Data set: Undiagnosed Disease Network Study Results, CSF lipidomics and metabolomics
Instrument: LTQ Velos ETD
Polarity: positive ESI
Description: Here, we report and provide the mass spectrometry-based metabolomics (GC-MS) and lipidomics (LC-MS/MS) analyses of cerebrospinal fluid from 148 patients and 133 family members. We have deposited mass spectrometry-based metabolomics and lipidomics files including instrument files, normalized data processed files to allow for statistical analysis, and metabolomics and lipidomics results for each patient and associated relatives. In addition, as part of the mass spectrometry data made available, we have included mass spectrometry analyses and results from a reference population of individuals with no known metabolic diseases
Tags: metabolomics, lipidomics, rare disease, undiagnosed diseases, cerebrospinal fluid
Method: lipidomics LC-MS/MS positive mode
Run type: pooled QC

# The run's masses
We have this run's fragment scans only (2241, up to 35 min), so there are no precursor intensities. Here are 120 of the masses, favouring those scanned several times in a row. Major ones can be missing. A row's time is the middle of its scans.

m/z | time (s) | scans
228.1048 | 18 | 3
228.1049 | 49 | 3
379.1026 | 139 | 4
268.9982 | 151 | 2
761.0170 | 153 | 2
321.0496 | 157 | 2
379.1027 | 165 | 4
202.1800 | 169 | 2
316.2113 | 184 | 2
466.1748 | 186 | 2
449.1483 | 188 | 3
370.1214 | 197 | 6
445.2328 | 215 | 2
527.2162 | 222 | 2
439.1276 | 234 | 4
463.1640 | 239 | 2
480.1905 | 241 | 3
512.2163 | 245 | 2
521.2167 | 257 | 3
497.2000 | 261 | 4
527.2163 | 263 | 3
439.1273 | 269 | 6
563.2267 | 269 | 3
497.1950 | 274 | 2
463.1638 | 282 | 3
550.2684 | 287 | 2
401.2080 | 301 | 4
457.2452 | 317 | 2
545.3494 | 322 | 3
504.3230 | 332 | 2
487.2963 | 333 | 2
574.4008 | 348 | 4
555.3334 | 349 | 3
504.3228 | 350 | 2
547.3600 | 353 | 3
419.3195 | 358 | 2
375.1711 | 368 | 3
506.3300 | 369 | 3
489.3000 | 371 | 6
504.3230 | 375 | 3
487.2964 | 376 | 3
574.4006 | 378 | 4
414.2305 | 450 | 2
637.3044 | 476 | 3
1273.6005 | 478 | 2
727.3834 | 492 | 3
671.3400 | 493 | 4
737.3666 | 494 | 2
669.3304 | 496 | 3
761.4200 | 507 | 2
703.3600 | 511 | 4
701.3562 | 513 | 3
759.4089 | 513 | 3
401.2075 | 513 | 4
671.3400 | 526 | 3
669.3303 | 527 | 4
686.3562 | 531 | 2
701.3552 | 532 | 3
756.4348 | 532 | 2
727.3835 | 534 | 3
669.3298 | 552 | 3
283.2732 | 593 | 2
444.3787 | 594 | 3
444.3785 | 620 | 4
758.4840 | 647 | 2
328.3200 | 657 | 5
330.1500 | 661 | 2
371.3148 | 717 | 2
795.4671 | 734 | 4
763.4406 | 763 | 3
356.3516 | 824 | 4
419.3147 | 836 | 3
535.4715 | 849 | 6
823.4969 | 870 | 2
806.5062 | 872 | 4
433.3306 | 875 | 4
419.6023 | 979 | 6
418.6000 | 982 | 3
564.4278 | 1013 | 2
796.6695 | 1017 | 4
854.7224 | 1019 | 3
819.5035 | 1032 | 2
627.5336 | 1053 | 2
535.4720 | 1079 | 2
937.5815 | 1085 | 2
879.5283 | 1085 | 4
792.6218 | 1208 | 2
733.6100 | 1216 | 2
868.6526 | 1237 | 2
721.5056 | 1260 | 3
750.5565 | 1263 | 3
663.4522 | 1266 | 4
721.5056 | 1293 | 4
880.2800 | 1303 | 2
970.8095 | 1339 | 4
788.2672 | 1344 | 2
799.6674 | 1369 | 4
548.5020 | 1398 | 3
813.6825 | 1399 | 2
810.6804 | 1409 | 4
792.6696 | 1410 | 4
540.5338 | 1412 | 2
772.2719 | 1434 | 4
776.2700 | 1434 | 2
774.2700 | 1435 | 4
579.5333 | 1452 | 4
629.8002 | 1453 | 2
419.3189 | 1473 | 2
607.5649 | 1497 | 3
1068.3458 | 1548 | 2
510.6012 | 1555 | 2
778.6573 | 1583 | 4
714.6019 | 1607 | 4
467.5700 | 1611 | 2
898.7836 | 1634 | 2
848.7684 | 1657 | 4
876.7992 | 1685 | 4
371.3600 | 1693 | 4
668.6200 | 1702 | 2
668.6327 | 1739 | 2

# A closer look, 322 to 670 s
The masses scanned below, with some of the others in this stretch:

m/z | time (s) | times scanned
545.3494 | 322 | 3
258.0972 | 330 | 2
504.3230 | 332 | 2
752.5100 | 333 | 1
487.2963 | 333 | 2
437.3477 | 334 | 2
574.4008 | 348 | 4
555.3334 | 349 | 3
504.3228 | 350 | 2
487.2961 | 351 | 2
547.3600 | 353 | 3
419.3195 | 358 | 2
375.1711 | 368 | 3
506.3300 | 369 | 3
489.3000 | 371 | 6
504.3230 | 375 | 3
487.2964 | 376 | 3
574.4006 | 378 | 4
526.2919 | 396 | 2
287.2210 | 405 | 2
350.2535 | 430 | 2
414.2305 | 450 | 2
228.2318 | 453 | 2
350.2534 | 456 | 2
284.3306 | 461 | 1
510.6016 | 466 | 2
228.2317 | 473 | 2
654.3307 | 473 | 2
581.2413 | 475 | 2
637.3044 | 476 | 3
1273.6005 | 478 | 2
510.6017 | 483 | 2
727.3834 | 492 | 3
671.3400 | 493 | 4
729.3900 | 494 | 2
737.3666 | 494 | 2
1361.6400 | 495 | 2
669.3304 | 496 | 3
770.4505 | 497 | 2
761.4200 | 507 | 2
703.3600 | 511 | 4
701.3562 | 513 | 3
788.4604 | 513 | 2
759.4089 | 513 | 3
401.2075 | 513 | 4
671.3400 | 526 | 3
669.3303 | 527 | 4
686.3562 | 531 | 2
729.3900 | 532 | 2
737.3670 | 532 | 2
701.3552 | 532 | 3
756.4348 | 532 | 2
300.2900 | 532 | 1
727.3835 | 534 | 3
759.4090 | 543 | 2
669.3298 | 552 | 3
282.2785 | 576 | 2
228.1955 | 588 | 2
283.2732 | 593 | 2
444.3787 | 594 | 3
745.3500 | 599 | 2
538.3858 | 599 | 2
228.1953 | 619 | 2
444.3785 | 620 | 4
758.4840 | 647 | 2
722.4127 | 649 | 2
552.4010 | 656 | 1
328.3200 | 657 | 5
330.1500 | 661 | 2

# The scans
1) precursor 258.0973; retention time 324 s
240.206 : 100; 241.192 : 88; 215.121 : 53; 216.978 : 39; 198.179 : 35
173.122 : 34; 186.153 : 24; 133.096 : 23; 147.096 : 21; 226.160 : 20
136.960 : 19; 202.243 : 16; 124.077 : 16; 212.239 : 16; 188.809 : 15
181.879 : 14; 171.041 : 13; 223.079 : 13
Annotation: No confident match or formula.

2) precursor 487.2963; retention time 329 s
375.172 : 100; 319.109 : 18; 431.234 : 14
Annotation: Tentatively CC(C)(C)c1cc2c(c(C(C)(C)C)c1)OP(=O)(O)Oc1c(cc(C(C)(C)C)cc1C(C)(C)C)C2 (C29H43O4P, [M+H]+). Confidence 0.54.
Annotated peaks: 431.234: C25H36O4P+; 375.172: C21H28O4P+; 319.109: C17H20O4P+
Structure candidates for C29H43O4P [M+H]+, most likely first: CC(C)(C)c1cc2c(c(C(C)(C)C)c1)OP(=O)(O)Oc1c(cc(C(C)(C)C)cc1C(C)(C)C)C2, p=0.54; CC(C)(C)c1ccc2c(C(C)(C)C)c1Cc1c(C(C)(C)C)ccc(c1C(C)(C)C)OP(=O)(O)O2, p=0.04; COP1(=O)Oc2c(cc(C(C)(C)C)cc2C(C)(C)C)-c2cc(C(C)(C)C)cc(C(C)(C)C)c2O1, p=0.04; CC(C)(C)c1cc2c(c(C(C)(C)C)c1)Cc1c(cc(C(C)(C)C)cc1C(C)(C)C)OP(=O)(O)O2, p=0.04; none of these, p=0.34

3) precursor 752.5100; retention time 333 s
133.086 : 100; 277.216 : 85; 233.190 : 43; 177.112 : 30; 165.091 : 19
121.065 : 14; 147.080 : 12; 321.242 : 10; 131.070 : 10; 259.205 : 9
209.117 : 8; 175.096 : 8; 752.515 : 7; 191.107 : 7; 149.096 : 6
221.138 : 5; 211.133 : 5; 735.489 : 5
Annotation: Formula candidates: C45H70NO8+ 0.08. By mass alone: 165.091 C10H13O2+, 149.096 C10H13O+, 133.086 C6H13O3+, 131.070 C6H11O3+, 121.065 C8H9O+.

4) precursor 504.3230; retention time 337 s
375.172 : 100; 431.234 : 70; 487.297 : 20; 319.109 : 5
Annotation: Appears at about the same time as scan 2, and the two masses fit one molecule, C29H43O4P, as [M+H]+ there and [M+NH4]+ here. That would make the ion C29H47NO4P+.
Annotated peaks: 487.297: C29H44O4P+; 431.234: C25H36O4P+; 375.172: C21H28O4P+; 319.109: C17H20O4P+
Structure candidates for C29H43O4P [M+NH4]+, most likely first: CC(C)(C)c1cc2c(c(C(C)(C)C)c1)OP(=O)(O)Oc1c(cc(C(C)(C)C)cc1C(C)(C)C)C2, p=0.47; none of these, p=0.53

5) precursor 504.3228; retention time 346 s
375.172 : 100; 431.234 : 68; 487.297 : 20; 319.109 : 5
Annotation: Best ion formula, uncertain: C29H47NO4P+. Confidence 0.59.
Annotated peaks: 487.297: C29H44O4P+; 431.234: C25H36O4P+; 375.172: C21H28O4P+; 319.109: C17H20O4P+
Structure candidates for C29H43O4P [M+NH4]+, most likely first: CC(C)(C)c1cc2c(c(C(C)(C)C)c1)OP(=O)(O)Oc1c(cc(C(C)(C)C)cc1C(C)(C)C)C2, p=0.47; none of these, p=0.53

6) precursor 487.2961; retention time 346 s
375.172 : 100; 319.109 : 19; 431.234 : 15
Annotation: Tentatively CC(C)(C)c1cc2c(c(C(C)(C)C)c1)OP(=O)(O)Oc1c(cc(C(C)(C)C)cc1C(C)(C)C)C2 (C29H43O4P, [M+H]+). Confidence 0.54. Class: Organic phosphoric acids and derivatives.
Annotated peaks: 431.234: C25H36O4P+; 375.172: C21H28O4P+; 319.109: C17H20O4P+
Structure candidates for C29H43O4P [M+H]+, most likely first: CC(C)(C)c1cc2c(c(C(C)(C)C)c1)OP(=O)(O)Oc1c(cc(C(C)(C)C)cc1C(C)(C)C)C2, p=0.54; CC(C)(C)c1ccc2c(C(C)(C)C)c1Cc1c(C(C)(C)C)ccc(c1C(C)(C)C)OP(=O)(O)O2, p=0.04; COP1(=O)Oc2c(cc(C(C)(C)C)cc2C(C)(C)C)-c2cc(C(C)(C)C)cc(C(C)(C)C)c2O1, p=0.04; CC(C)(C)c1cc2c(c(C(C)(C)C)c1)Cc1c(cc(C(C)(C)C)cc1C(C)(C)C)OP(=O)(O)O2, p=0.04; none of these, p=0.34

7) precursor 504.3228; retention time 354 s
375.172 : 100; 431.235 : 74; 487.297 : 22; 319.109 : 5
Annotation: Comes out with scan 6, and together they fit one molecule, C29H43O4P, as [M+H]+ there and [M+NH4]+ here. The ion is then C29H47NO4P+.
Annotated peaks: 487.297: C29H44O4P+; 431.235: C25H36O4P+; 375.172: C21H28O4P+; 319.109: C17H20O4P+
Structure candidates for C29H43O4P [M+NH4]+, most likely first: CC(C)(C)c1cc2c(c(C(C)(C)C)c1)OP(=O)(O)Oc1c(cc(C(C)(C)C)cc1C(C)(C)C)C2, p=0.47; none of these, p=0.53

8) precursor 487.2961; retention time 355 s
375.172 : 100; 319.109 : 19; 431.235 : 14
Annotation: Tentatively CC(C)(C)c1cc2c(c(C(C)(C)C)c1)OP(=O)(O)Oc1c(cc(C(C)(C)C)cc1C(C)(C)C)C2 (C29H43O4P, [M+H]+). Confidence 0.54. Class: Organic phosphoric acids and derivatives.
Annotated peaks: 431.235: C25H36O4P+; 375.172: C21H28O4P+; 319.109: C17H20O4P+
Structure candidates for C29H43O4P [M+H]+, most likely first: CC(C)(C)c1cc2c(c(C(C)(C)C)c1)OP(=O)(O)Oc1c(cc(C(C)(C)C)cc1C(C)(C)C)C2, p=0.54; CC(C)(C)c1ccc2c(C(C)(C)C)c1Cc1c(C(C)(C)C)ccc(c1C(C)(C)C)OP(=O)(O)O2, p=0.04; COP1(=O)Oc2c(cc(C(C)(C)C)cc2C(C)(C)C)-c2cc(C(C)(C)C)cc(C(C)(C)C)c2O1, p=0.04; CC(C)(C)c1cc2c(c(C(C)(C)C)c1)Cc1c(cc(C(C)(C)C)cc1C(C)(C)C)OP(=O)(O)O2, p=0.04; none of these, p=0.34

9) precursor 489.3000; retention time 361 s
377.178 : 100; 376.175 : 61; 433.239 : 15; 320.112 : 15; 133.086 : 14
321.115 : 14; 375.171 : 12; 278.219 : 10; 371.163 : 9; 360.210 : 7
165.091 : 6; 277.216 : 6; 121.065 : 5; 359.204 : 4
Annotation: Mass differences fit C4H8 to 433.239. By mass alone: 165.091 C10H13O2+, 133.086 C6H13O3+.

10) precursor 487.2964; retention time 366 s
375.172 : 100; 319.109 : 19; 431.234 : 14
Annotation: Tentatively CC(C)(C)c1cc2c(c(C(C)(C)C)c1)OP(=O)(O)Oc1c(cc(C(C)(C)C)cc1C(C)(C)C)C2 (C29H43O4P, [M+H]+). Confidence 0.54.
Annotated peaks: 431.234: C25H36O4P+; 375.172: C21H28O4P+; 319.109: C17H20O4P+
Structure candidates for C29H43O4P [M+H]+, most likely first: CC(C)(C)c1cc2c(c(C(C)(C)C)c1)OP(=O)(O)Oc1c(cc(C(C)(C)C)cc1C(C)(C)C)C2, p=0.54; CC(C)(C)c1ccc2c(C(C)(C)C)c1Cc1c(C(C)(C)C)ccc(c1C(C)(C)C)OP(=O)(O)O2, p=0.04; COP1(=O)Oc2c(cc(C(C)(C)C)cc2C(C)(C)C)-c2cc(C(C)(C)C)cc(C(C)(C)C)c2O1, p=0.04; CC(C)(C)c1cc2c(c(C(C)(C)C)c1)Cc1c(cc(C(C)(C)C)cc1C(C)(C)C)OP(=O)(O)O2, p=0.04; none of these, p=0.34

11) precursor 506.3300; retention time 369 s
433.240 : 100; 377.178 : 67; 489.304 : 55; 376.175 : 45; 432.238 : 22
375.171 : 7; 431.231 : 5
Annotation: Formula candidates: C29H48NO4S+ 0.26. Mass differences fit NH3 to 489.304.

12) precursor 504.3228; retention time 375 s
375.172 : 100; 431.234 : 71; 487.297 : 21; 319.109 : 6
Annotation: Appears at about the same time as scan 10, and the two masses fit one molecule, C29H43O4P, as [M+H]+ there and [M+NH4]+ here. So this ion is probably C29H47NO4P+.
Annotated peaks: 487.297: C29H44O4P+; 431.234: C25H36O4P+; 375.172: C21H28O4P+; 319.109: C17H20O4P+
Structure candidates for C29H43O4P [M+NH4]+, most likely first: CC(C)(C)c1cc2c(c(C(C)(C)C)c1)OP(=O)(O)Oc1c(cc(C(C)(C)C)cc1C(C)(C)C)C2, p=0.47; none of these, p=0.53

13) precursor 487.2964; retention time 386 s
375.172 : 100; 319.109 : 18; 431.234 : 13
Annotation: Tentatively CC(C)(C)c1cc2c(c(C(C)(C)C)c1)OP(=O)(O)Oc1c(cc(C(C)(C)C)cc1C(C)(C)C)C2 (C29H43O4P, [M+H]+). Confidence 0.54.
Annotated peaks: 431.234: C25H36O4P+; 375.172: C21H28O4P+; 319.109: C17H20O4P+
Structure candidates for C29H43O4P [M+H]+, most likely first: CC(C)(C)c1cc2c(c(C(C)(C)C)c1)OP(=O)(O)Oc1c(cc(C(C)(C)C)cc1C(C)(C)C)C2, p=0.54; CC(C)(C)c1ccc2c(C(C)(C)C)c1Cc1c(C(C)(C)C)ccc(c1C(C)(C)C)OP(=O)(O)O2, p=0.04; COP1(=O)Oc2c(cc(C(C)(C)C)cc2C(C)(C)C)-c2cc(C(C)(C)C)cc(C(C)(C)C)c2O1, p=0.04; CC(C)(C)c1cc2c(c(C(C)(C)C)c1)Cc1c(cc(C(C)(C)C)cc1C(C)(C)C)OP(=O)(O)O2, p=0.04; none of these, p=0.34

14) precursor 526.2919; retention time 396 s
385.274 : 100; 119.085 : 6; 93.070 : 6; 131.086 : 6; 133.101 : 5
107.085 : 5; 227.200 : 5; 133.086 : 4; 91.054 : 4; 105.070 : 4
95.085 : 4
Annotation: Fragments are those of a lysophosphatidylethanolamine. Mass fits LPE 22:6, C27H44NO7P, as [M+H]+. The chain is known only by its carbons and double bonds.
Annotated peaks: 385.274: C25H37O3+; 227.200: C14H27O2+; 133.101: C10H13+; 131.086: C10H11+; 119.085: C9H11+; 107.085: C8H11+; 105.070: C8H9+; 95.085: C7H11+; 93.070: C7H9+; 91.054: C7H7+

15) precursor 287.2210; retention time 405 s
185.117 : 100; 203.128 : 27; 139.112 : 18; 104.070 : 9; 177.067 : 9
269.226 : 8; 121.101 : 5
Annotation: C16H31O4+; most likely C16H30O4 as [M+H]+. No structure assigned. Confidence 0.99.
Annotated peaks: 203.128: C10H19O4+; 185.117: C10H17O3+; 139.112: C9H15O+; 121.101: C9H13+
Structure candidates for C16H30O4 [M+H]+, most likely first: Diisopropyl sebacate, CC(C)OC(=O)CCCCCCCCC(=O)OC(C)C, p=0.24; none of these, p=0.76

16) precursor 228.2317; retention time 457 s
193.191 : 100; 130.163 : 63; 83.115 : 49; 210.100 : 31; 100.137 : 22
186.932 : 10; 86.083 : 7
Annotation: Best ion formula, uncertain: C14H30NO+. This scan alone may not settle the call. Much of the strong signal is not assigned to this ion.

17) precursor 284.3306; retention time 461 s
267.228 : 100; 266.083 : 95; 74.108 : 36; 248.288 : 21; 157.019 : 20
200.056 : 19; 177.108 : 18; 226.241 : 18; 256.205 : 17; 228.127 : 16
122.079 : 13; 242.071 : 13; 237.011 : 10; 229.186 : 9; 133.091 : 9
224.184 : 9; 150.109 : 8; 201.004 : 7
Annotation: Best ion formula, uncertain: C19H42N+.

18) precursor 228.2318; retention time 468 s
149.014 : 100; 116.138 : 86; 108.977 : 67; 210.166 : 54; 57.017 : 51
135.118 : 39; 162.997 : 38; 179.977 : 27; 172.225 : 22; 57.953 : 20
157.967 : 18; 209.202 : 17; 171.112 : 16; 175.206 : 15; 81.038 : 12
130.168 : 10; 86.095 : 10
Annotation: Best ion formula, uncertain: C14H30NO+. This scan alone may not settle the call. Much of the strong signal is not assigned to this ion.

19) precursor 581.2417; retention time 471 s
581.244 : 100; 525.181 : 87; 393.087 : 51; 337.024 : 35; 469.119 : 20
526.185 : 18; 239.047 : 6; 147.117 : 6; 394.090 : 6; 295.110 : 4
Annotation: Formula candidates: C30H37N4O6S+ 0.09. Mass differences fit C4H8 to 525.181. By mass alone: 147.117 C11H15+.

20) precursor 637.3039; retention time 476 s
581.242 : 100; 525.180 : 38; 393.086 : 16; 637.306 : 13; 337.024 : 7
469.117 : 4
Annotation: Best ion formula, uncertain: C33H51O8P2+. This ion alone may not settle the call. Confidence 0.73.
Annotated peaks: 637.306: C33H51O8P2+ (precursor); 581.242: C29H43O8P2+; 525.180: C25H35O8P2+; 469.117: C21H27O8P2+; 393.086: C15H23O8P2+; 337.024: C11H15O8P2+

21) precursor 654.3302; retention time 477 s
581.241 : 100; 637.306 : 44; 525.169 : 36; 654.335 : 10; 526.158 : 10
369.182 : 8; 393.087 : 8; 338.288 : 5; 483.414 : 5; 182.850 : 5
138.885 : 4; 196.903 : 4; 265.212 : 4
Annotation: Best ion formula, uncertain: C33H54NO8P2+. Confidence 0.58.
Annotated peaks: 654.335: C33H54NO8P2+ (precursor); 637.306: C33H51O8P2+; 581.241: C29H43O8P2+; 393.087: C15H23O8P2+; 369.182: C19H30O5P+
Structure candidates for C33H50O8P2 [M+NH4]+, most likely first: CC(C)(C)c1ccc(OP2(=O)OCC3(CO2)COP(=O)(Oc2ccc(C(C)(C)C)cc2C(C)(C)C)OC3)c(C(C)(C)C)c1, p=0.32; none of these, p=0.68

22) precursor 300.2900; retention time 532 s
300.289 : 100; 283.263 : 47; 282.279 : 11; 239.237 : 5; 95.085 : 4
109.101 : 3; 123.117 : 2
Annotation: [M+H]+ of C18H37NO2; probably Palmitoylethanolamide, CCCCCCCCCCCCCCCC(=O)NCCO or a near isomer. Confidence 0.74. Class: Organonitrogen compounds.
Annotated peaks: 300.289: C18H38NO2+ (precursor); 283.263: C18H35O2+; 282.279: C18H36NO+; 239.237: C16H31O+; 123.117: C9H15+; 109.101: C8H13+; 95.085: C7H11+

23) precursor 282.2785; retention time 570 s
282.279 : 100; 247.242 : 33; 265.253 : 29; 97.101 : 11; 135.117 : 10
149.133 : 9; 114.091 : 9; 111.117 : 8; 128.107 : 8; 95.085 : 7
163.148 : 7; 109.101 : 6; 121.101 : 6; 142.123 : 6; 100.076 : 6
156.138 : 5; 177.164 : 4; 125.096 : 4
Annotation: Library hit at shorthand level: FA 18:1 amide | C18H35NO | [M+H]+.
Annotated peaks: 282.279: C18H36NO+ (precursor); 265.253: C18H33O+; 247.242: C18H31+; 156.138: C9H18NO+; 149.133: C11H17+; 142.123: C8H16NO+; 135.117: C10H15+; 128.107: C7H14NO+; 125.096: C8H13O+; 121.101: C9H13+; 114.091: C6H12NO+; 111.117: C8H15+; 109.101: C8H13+; 100.076: C5H10NO+; 97.101: C7H13+; 95.085: C7H11+

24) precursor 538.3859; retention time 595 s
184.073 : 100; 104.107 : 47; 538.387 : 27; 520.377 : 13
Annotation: LPC 19:0, C27H56NO7P, [M+H]+; lysophosphatidylcholine by its class-specific fragments.
Annotated peaks: 538.387: C27H57NO7P+ (precursor); 520.377: C27H55NO6P+; 184.073: C5H15NO4P+; 104.107: C5H14NO+

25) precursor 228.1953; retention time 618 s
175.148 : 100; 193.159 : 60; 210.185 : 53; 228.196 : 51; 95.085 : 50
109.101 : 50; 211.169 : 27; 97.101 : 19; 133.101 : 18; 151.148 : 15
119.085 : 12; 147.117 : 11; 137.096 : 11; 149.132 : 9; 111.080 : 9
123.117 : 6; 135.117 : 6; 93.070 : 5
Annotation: The ion is C13H26NO2+. Confidence 1.00. Class: Fatty Acyls.
Annotated peaks: 228.196: C13H26NO2+ (precursor); 211.169: C13H23O2+; 210.185: C13H24NO+; 193.159: C13H21O+; 175.148: C13H19+; 151.148: C11H19+; 149.132: C11H17+; 147.117: C11H15+; 135.117: C10H15+; 133.101: C10H13+; 123.117: C9H15+; 119.085: C9H11+; 111.080: C7H11O+; 109.101: C8H13+; 97.101: C7H13+; 95.085: C7H11+; 93.070: C7H9+

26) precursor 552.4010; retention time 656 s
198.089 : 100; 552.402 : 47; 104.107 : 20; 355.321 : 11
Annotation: Tentatively CCCCCCCCCCCCCCCCCCCC(=O)OCC(CO)OP(=O)([O-])OCC[N+](C)(C)C or a related isomer (C28H58NO7P, [M+H]+). Confidence 0.52.
Annotated peaks: 552.402: C28H59NO7P+ (precursor); 355.321: C22H43O3+; 198.089: C6H17NO4P+; 104.107: C5H14NO+

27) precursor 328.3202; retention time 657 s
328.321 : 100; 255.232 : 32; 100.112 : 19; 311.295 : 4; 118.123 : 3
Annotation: C20H42NO2+; most likely C20H41NO2 as [M+H]+. No structure assigned. Confidence 0.99. Class: Fatty Acyls.
Annotated peaks: 328.321: C20H42NO2+ (precursor); 311.295: C20H39O2+; 255.232: C16H31O2+; 118.123: C6H16NO+; 100.112: C6H14N+
Structure candidates for C20H41NO2 [M+H]+, most likely first: 2-(diethylamino)ethyl tetradecanoate, CCCCCCCCCCCCCC(=O)OCCN(CC)CC, p=0.48; none of these, p=0.52

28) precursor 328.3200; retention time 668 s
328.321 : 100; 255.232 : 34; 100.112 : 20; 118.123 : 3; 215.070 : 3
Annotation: C20H42NO2+; most likely C20H41NO2 as [M+H]+. No structure assigned. Confidence 0.99. Class: Fatty Acyls.
Annotated peaks: 328.321: C20H42NO2+ (precursor); 255.232: C16H31O2+; 118.123: C6H16NO+; 100.112: C6H14N+
Structure candidates for C20H41NO2 [M+H]+, most likely first: 2-(diethylamino)ethyl tetradecanoate, CCCCCCCCCCCCCC(=O)OCCN(CC)CC, p=0.48; none of these, p=0.52

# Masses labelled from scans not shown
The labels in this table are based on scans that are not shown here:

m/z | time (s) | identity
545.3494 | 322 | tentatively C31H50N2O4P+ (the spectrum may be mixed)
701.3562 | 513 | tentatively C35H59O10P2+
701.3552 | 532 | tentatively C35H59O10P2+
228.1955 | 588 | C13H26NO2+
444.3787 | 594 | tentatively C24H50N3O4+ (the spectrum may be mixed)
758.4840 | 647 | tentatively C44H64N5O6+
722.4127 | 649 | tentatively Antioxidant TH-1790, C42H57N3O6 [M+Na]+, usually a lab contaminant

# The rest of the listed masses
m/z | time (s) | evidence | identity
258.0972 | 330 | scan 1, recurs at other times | not assigned (perhaps background, or a peak's tail)
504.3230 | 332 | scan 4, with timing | probably [M+NH4]+ of the molecule that gives 487.2963 (C29H43O4P), usually a lab contaminant
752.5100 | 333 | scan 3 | not assigned
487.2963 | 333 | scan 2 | tentatively CC(C)(C)c1cc2c(c(C(C)(C)C)c1)OP(=O)(O)Oc1c(cc(C(C)(C)C)cc1C(C)(C)C)C2, C29H43O4P [M+H]+, usually a lab contaminant
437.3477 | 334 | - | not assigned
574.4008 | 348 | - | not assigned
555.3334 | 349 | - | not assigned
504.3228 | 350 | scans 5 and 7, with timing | probably [M+NH4]+ of the molecule that gives 487.2961 (C29H43O4P), usually a lab contaminant
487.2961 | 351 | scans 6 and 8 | tentatively CC(C)(C)c1cc2c(c(C(C)(C)C)c1)OP(=O)(O)Oc1c(cc(C(C)(C)C)cc1C(C)(C)C)C2, C29H43O4P [M+H]+, usually a lab contaminant
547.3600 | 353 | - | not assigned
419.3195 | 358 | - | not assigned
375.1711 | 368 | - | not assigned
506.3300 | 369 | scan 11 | not assigned
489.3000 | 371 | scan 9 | not assigned
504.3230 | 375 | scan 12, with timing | probably [M+NH4]+ of the molecule that gives 487.2964 (C29H43O4P), usually a lab contaminant
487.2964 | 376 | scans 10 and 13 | tentatively CC(C)(C)c1cc2c(c(C(C)(C)C)c1)OP(=O)(O)Oc1c(cc(C(C)(C)C)cc1C(C)(C)C)C2, C29H43O4P [M+H]+, usually a lab contaminant
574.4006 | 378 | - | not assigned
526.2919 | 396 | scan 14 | LPE 22:6, C27H44NO7P [M+H]+
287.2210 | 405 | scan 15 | probably C16H30O4 [M+H]+
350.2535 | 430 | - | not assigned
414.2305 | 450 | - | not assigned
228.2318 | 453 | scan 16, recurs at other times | tentatively C14H30NO+ (the spectrum may be mixed) (perhaps background, or a peak's tail)
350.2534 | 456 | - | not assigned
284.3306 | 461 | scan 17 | tentatively C19H42N+
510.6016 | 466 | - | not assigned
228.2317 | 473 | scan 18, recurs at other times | tentatively C14H30NO+ (the spectrum may be mixed) (perhaps background, or a peak's tail)
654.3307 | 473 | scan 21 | tentatively C33H54NO8P2+
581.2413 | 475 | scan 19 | not assigned
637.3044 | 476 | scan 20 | tentatively C33H51O8P2+
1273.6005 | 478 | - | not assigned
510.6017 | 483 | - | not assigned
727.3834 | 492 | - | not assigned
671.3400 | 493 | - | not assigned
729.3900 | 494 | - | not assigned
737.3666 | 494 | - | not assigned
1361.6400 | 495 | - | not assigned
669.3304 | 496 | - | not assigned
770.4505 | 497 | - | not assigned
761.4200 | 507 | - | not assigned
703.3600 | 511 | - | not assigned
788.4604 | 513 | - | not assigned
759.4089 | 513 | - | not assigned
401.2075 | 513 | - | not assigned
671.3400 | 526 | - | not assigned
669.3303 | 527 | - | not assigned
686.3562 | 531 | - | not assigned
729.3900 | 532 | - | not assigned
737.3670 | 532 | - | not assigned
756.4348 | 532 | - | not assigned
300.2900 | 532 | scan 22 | likely Palmitoylethanolamide or an isomer, C18H37NO2 [M+H]+
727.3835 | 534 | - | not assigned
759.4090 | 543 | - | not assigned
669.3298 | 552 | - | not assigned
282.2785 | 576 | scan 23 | putatively FA 18:1 amide, C18H35NO [M+H]+, usually a lab contaminant
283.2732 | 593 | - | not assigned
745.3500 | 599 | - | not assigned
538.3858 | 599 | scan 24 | LPC 19:0, C27H56NO7P [M+H]+
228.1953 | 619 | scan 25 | C13H26NO2+
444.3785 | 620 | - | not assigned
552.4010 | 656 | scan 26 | tentatively CCCCCCCCCCCCCCCCCCCC(=O)OCC(CO)OP(=O)([O-])OCC[N+](C)(C)C or an isomer, C28H58NO7P [M+H]+
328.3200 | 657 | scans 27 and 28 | probably C20H41NO2 [M+H]+
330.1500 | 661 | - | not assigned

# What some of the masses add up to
- At 333 s, 2 masses probably come from one molecule, tentatively CC(C)(C)c1cc2c(c(C(C)(C)C)c1)OP(=O)(O)Oc1c(cc(C(C)(C)C)cc1C(C)(C)C)C2 (C29H43O4P), usually a lab contaminant: 487.2963 [M+H]+ and 504.3230 [M+NH4]+.
- At 351 s, 2 masses probably come from one molecule, tentatively CC(C)(C)c1cc2c(c(C(C)(C)C)c1)OP(=O)(O)Oc1c(cc(C(C)(C)C)cc1C(C)(C)C)C2 (C29H43O4P), usually a lab contaminant: 487.2961 [M+H]+ and 504.3228 [M+NH4]+.
- At 376 s, 2 masses probably come from one molecule, tentatively CC(C)(C)c1cc2c(c(C(C)(C)C)c1)OP(=O)(O)Oc1c(cc(C(C)(C)C)cc1C(C)(C)C)C2 (C29H43O4P), usually a lab contaminant: 487.2964 [M+H]+ and 504.3230 [M+NH4]+.